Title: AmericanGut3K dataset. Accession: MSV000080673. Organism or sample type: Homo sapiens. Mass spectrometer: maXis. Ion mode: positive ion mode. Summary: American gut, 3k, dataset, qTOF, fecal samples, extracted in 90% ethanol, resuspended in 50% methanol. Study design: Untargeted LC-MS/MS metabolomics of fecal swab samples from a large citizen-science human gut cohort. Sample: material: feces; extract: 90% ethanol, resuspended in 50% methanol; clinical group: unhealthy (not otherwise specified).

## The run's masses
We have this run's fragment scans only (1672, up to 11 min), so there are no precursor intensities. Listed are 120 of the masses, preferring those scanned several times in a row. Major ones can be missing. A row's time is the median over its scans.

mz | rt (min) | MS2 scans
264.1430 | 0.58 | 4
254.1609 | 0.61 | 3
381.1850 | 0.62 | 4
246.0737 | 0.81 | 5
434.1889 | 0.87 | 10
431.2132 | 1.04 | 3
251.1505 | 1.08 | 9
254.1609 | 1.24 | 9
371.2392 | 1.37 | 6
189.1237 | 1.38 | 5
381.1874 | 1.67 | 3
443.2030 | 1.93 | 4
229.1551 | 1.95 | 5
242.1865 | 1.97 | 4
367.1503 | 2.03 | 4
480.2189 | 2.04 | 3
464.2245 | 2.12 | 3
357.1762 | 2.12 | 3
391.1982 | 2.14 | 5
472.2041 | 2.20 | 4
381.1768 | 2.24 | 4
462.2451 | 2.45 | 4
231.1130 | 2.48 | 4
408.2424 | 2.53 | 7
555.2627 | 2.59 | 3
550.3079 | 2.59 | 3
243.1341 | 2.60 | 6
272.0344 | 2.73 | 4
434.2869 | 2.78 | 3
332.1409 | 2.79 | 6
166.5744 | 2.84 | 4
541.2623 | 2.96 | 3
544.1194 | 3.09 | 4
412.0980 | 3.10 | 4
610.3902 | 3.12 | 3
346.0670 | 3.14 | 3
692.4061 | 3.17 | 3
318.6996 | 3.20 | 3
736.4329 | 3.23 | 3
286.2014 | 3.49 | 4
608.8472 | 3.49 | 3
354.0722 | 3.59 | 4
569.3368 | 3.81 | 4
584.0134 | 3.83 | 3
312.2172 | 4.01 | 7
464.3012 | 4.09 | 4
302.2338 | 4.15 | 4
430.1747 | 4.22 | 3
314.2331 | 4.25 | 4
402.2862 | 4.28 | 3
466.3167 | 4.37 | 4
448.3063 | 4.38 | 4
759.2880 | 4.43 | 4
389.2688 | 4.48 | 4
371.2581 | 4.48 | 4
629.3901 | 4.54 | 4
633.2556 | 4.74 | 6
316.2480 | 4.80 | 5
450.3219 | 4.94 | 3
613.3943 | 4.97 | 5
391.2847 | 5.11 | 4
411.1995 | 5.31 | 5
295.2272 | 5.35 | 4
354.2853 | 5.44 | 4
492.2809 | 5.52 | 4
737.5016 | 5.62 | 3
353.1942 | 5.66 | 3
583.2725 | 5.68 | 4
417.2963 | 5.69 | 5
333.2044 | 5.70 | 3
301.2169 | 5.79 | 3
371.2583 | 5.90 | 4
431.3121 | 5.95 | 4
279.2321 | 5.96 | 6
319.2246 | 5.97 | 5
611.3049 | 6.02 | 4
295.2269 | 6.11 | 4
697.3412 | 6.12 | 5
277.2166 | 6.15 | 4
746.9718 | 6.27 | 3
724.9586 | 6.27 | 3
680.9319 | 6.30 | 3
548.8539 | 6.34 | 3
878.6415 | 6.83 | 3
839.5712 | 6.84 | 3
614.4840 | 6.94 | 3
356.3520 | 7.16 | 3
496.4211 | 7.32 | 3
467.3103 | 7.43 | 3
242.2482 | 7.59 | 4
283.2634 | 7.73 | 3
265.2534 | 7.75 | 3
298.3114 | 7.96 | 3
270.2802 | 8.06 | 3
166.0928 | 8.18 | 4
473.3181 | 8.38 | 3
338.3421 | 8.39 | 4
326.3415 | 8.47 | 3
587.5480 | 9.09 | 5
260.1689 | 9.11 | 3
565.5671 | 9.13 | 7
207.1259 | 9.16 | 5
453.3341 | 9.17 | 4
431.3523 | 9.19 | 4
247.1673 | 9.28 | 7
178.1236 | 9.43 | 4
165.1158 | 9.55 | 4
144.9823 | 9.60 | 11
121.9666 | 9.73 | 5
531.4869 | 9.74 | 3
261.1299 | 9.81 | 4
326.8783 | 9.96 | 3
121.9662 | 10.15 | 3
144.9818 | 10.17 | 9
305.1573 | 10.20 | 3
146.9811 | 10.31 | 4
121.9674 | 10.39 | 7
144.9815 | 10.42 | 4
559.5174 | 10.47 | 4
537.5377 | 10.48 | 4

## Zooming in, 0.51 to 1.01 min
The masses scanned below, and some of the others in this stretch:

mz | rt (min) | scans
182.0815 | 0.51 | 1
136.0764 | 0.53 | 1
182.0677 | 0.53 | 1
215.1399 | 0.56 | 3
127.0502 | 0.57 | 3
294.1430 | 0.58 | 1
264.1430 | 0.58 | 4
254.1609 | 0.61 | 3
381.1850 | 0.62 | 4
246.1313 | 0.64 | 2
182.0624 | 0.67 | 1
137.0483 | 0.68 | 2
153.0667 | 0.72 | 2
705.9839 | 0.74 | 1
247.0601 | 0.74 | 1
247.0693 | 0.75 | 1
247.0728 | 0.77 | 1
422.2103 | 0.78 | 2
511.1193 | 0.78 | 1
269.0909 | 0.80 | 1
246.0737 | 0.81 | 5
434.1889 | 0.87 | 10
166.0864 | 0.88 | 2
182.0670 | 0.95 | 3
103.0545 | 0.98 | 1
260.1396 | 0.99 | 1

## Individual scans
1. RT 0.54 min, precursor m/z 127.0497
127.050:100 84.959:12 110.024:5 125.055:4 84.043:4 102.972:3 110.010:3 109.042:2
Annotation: Ion formula C5H7N2O2+; adduct and structure open. A better scan would help confirm this.

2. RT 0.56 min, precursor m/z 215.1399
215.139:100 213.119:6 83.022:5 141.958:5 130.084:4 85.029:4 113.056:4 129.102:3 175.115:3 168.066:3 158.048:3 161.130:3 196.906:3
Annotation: Best ion formula, uncertain: C10H19N2O3+. A better scan would help confirm this.

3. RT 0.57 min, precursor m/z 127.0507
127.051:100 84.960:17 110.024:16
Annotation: Best ion formula, uncertain: C5H7N2O2+. A better scan would help confirm this.

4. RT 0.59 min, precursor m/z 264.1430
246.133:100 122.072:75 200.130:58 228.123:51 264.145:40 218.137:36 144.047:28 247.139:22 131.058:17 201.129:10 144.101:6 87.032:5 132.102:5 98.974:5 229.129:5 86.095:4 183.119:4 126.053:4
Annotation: C11H22NO6+; most likely C11H21NO6 as [M+H]+. No structure assigned. A better scan would help confirm this. (p = 0.83).
Chance of each structure for C11H21NO6 [M+H]+: 11% CC(C)CC(NCC(=O)C(O)C(O)CO)C(=O)O | 89% other
Peak assignments: 264.145: C11H22NO6+ (precursor) | 246.133: C11H20NO5+ loss of H2O | 228.123: C11H18NO4+ loss of 2 H2O | 144.101: C7H14NO2+ | 132.102: C6H14NO2+ | 122.072: C8H10O+•

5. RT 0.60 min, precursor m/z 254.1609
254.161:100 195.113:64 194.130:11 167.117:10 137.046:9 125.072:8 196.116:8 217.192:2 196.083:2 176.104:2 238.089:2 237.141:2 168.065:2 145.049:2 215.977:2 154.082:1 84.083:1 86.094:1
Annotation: C11H20N5O2+; most likely C11H19N5O2 as [M+H]+. No structure assigned. A better scan would help confirm this. (p = 0.74).
Chance of each structure for C11H19N5O2 [M+H]+: 33% Verpacamide A, NC(N)=NCCCC1NC(=O)C2CCCN2C1=O | 67% other
Peak assignments: 254.161: C11H20N5O2+ (precursor) | 195.113: C10H15N2O2+ loss of CH5N3 | 167.117: C9H15N2O+ loss of C2H5N3O | 137.046: C5H5N4O+

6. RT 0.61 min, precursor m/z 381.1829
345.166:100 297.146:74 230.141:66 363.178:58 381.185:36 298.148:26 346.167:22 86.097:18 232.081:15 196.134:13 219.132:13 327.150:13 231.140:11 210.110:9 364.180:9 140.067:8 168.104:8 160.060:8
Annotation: Neutral losses: 3 H2O to 327.150. Low-mass fragments fit 86.097 C5H12N+. Possible markers: 86.097 (leucine or isoleucine immonium).

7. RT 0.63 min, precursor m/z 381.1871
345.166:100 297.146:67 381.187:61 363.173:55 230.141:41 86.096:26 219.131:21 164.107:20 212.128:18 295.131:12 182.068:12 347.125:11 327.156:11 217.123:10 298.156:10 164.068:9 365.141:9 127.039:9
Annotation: C15H29N2O9+; most likely C15H28N2O9 as [M+H]+. No structure assigned. (p = 0.93). Class: Carboxylic acids and derivatives.
Peak assignments: 381.187: C15H29N2O9+ (precursor) | 345.166: C15H25N2O7+ loss of 2 H2O | 327.156: C15H23N2O6+ loss of 3 H2O | 297.146: C14H21N2O5+ | 230.141: C14H18N2O+• | 217.123: C14H17O2+ | 212.128: C11H18NO3+ | 182.068: C8H10N2O3+• | 164.107: C10H14NO+ | 127.039: C6H7O3+ | 86.096: C5H12N+

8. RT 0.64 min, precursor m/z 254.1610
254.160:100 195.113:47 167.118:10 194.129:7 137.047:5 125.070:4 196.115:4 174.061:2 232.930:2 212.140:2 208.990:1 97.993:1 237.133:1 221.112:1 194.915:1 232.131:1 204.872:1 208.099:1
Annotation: Tentatively Verpacamide A, NC(N)=NCCCC1NC(=O)C2CCCN2C1=O or a related isomer (C11H19N5O2, [M+H]+). (p = 0.56). Class: Carboxylic acids and derivatives.
Peak assignments: 254.160: C11H20N5O2+ (precursor) | 195.113: C10H15N2O2+ loss of CH5N3 | 194.129: C10H16N3O+ loss of CH4N2O | 167.118: C9H15N2O+ loss of C2H5N3O | 125.070: C6H9N2O+

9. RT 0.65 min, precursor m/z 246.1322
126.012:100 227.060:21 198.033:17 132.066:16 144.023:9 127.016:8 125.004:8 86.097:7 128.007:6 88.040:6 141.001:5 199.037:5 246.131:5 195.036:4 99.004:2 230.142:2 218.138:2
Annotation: Best ion formula, uncertain: C11H20NO5+. A better scan would help confirm this. Some main peaks are unassigned, so the spectrum may be mixed.

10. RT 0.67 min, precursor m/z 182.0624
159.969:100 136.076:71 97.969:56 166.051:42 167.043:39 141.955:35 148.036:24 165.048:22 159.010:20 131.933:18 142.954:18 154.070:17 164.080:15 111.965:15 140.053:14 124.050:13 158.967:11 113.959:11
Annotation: Low-mass fragments fit 136.076 C8H10NO+. Possible markers: 136.076 (tyrosine immonium).

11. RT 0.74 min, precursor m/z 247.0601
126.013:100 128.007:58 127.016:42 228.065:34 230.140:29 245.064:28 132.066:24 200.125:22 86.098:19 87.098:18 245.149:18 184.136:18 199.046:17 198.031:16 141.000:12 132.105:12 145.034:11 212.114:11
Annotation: Low-mass fragments fit 132.066 C5H10NO3+.

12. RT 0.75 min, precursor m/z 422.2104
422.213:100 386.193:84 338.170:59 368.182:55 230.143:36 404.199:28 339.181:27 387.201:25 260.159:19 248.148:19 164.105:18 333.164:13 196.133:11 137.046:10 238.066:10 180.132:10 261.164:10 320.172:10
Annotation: Neutral losses: H2O to 404.199, C6H10O5 to 260.159.

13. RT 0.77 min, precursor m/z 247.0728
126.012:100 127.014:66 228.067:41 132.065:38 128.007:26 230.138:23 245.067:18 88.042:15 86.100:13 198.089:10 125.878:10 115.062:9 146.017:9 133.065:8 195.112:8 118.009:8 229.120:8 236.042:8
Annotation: Low-mass fragments fit 132.065 C5H10NO3+.

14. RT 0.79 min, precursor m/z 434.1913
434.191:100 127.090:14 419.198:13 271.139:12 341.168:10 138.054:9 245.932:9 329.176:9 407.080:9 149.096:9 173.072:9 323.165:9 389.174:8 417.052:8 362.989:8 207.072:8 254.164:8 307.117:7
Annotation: Best ion formula, uncertain: C25H28N3O2S+. A better scan would help confirm this.

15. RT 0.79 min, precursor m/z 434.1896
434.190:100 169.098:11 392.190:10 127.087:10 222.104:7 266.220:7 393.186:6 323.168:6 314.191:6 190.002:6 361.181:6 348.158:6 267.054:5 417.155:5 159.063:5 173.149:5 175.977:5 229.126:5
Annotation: Tentatively Acetophenazine, CC(=O)c1ccc2c(c1)N(CCCN1CCN(CCO)CC1)c1ccccc1S2 or a related isomer (C23H29N3O2S, [M+Na]+). A better scan would help confirm this. (p = 0.60).
Chance of each structure for C23H29N3O2S [M+Na]+: 31% Acetophenazine, CC(=O)c1ccc2c(c1)N(CCCN1CCN(CCO)CC1)c1ccccc1S2 | 69% other
Peak assignments: 434.190: C23H29N3NaO2S+ (precursor) | 392.190: C22H29N2NaOS+• | 267.054: C13H12N2NaOS+ | 229.126: C12H21O2S+ | 222.104: C9H17N3NaS+ | 127.087: C6H11N2O+

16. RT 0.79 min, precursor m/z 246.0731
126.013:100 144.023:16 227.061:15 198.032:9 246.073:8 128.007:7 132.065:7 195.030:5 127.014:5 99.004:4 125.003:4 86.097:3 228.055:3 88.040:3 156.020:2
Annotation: Likely iron adduct ion: FeC10H22OS+. (p = 0.53)

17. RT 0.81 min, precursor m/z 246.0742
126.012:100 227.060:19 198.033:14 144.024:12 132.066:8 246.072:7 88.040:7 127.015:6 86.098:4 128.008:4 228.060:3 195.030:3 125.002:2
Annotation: Likely iron adduct ion: FeC10H22OS+. (p = 0.53)

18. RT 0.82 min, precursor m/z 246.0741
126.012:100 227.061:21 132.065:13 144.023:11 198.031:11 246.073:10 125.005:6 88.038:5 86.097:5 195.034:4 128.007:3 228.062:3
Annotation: Likely iron adduct ion: FeC10H22OS+. (p = 0.53)

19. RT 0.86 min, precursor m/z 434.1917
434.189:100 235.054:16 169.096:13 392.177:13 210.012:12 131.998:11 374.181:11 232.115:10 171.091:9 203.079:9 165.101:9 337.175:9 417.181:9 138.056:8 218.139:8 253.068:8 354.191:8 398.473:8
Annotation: Best ion formula, uncertain: C25H28N3O2S+. A better scan would help confirm this.

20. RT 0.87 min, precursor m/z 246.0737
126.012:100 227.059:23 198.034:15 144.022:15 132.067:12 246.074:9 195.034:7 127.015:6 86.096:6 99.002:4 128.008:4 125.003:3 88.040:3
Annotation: Likely iron adduct ion: FeC10H22OS+. (p = 0.53)

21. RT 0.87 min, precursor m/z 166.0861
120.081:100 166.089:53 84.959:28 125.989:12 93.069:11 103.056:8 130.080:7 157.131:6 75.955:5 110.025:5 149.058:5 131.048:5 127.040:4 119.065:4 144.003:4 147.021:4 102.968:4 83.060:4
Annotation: Ranked ion formulas (unconfirmed): C9H12NO2+ 0.51. Top candidate: [M+H]+ of C9H11NO2. Under C9H12NO2+: fragment formulas: 131.048 C9H7O+, 120.081 C8H10N+, 93.069 C7H9+. Neutral losses: CH2O2 to 120.081.

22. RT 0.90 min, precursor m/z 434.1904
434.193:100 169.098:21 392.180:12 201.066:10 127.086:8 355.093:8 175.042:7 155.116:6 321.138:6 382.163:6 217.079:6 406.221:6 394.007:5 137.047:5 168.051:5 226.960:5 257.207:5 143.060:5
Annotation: Neutral losses: C2H2O to 392.180. Low-mass fragments fit 143.060 C9H7N2+.

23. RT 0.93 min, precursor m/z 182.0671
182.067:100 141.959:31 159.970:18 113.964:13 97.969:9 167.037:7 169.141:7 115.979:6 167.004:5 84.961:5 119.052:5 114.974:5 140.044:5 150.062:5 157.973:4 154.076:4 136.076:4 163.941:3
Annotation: Best ion formula, uncertain: C6H8N5O2+. The call may need more than this one scan.

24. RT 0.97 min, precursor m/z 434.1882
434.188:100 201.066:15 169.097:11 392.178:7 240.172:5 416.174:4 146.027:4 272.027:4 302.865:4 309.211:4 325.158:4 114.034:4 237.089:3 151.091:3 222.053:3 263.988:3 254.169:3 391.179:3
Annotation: Tentatively Acetophenazine, CC(=O)c1ccc2c(c1)N(CCCN1CCN(CCO)CC1)c1ccccc1S2 or a related isomer (C23H29N3O2S, [M+Na]+). A better scan would help confirm this. (p = 0.56).
Chance of each structure for C23H29N3O2S [M+Na]+: 31% Acetophenazine, CC(=O)c1ccc2c(c1)N(CCCN1CCN(CCO)CC1)c1ccccc1S2 | 69% other
Peak assignments: 434.188: C23H29N3NaO2S+ (precursor) | 416.174: C23H27N3NaOS+ loss of H2O | 391.179: C22H28N2NaOS+ loss of HNCO | 325.158: C19H26NaOS+ | 254.169: C13H24N3S+ | 240.172: C15H23NNa+ | 222.053: C12H9NNaO2+ | 169.097: C8H13N2O2+ | 146.027: C5H8NO2S+

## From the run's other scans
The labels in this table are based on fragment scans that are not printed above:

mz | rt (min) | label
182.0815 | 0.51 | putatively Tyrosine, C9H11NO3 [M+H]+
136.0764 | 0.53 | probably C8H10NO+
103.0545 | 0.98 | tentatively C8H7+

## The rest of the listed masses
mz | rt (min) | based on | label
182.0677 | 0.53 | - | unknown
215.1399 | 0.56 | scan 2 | tentatively C10H19N2O3+
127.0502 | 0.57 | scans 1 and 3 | probably C5H7N2O2+
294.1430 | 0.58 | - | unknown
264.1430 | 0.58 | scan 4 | probably C11H21NO6 [M+H]+
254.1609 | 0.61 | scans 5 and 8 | tentatively Verpacamide A or an isomer, C11H19N5O2 [M+H]+
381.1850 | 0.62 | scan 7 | probably C15H28N2O9 [M+H]+
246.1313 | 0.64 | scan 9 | tentatively C11H20NO5+ (the spectrum may be mixed)
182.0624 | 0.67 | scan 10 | unknown
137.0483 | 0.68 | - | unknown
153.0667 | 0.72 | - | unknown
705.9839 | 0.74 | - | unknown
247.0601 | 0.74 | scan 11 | unknown
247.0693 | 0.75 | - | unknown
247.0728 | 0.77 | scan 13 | unknown
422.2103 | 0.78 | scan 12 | unknown
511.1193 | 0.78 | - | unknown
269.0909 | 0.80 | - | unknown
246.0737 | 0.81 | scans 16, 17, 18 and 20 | probably an iron adduct ion
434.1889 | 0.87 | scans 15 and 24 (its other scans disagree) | tentatively Acetophenazine or an isomer, C23H29N3O2S [M+Na]+
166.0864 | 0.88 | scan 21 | unknown
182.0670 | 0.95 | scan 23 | tentatively C6H8N5O2+
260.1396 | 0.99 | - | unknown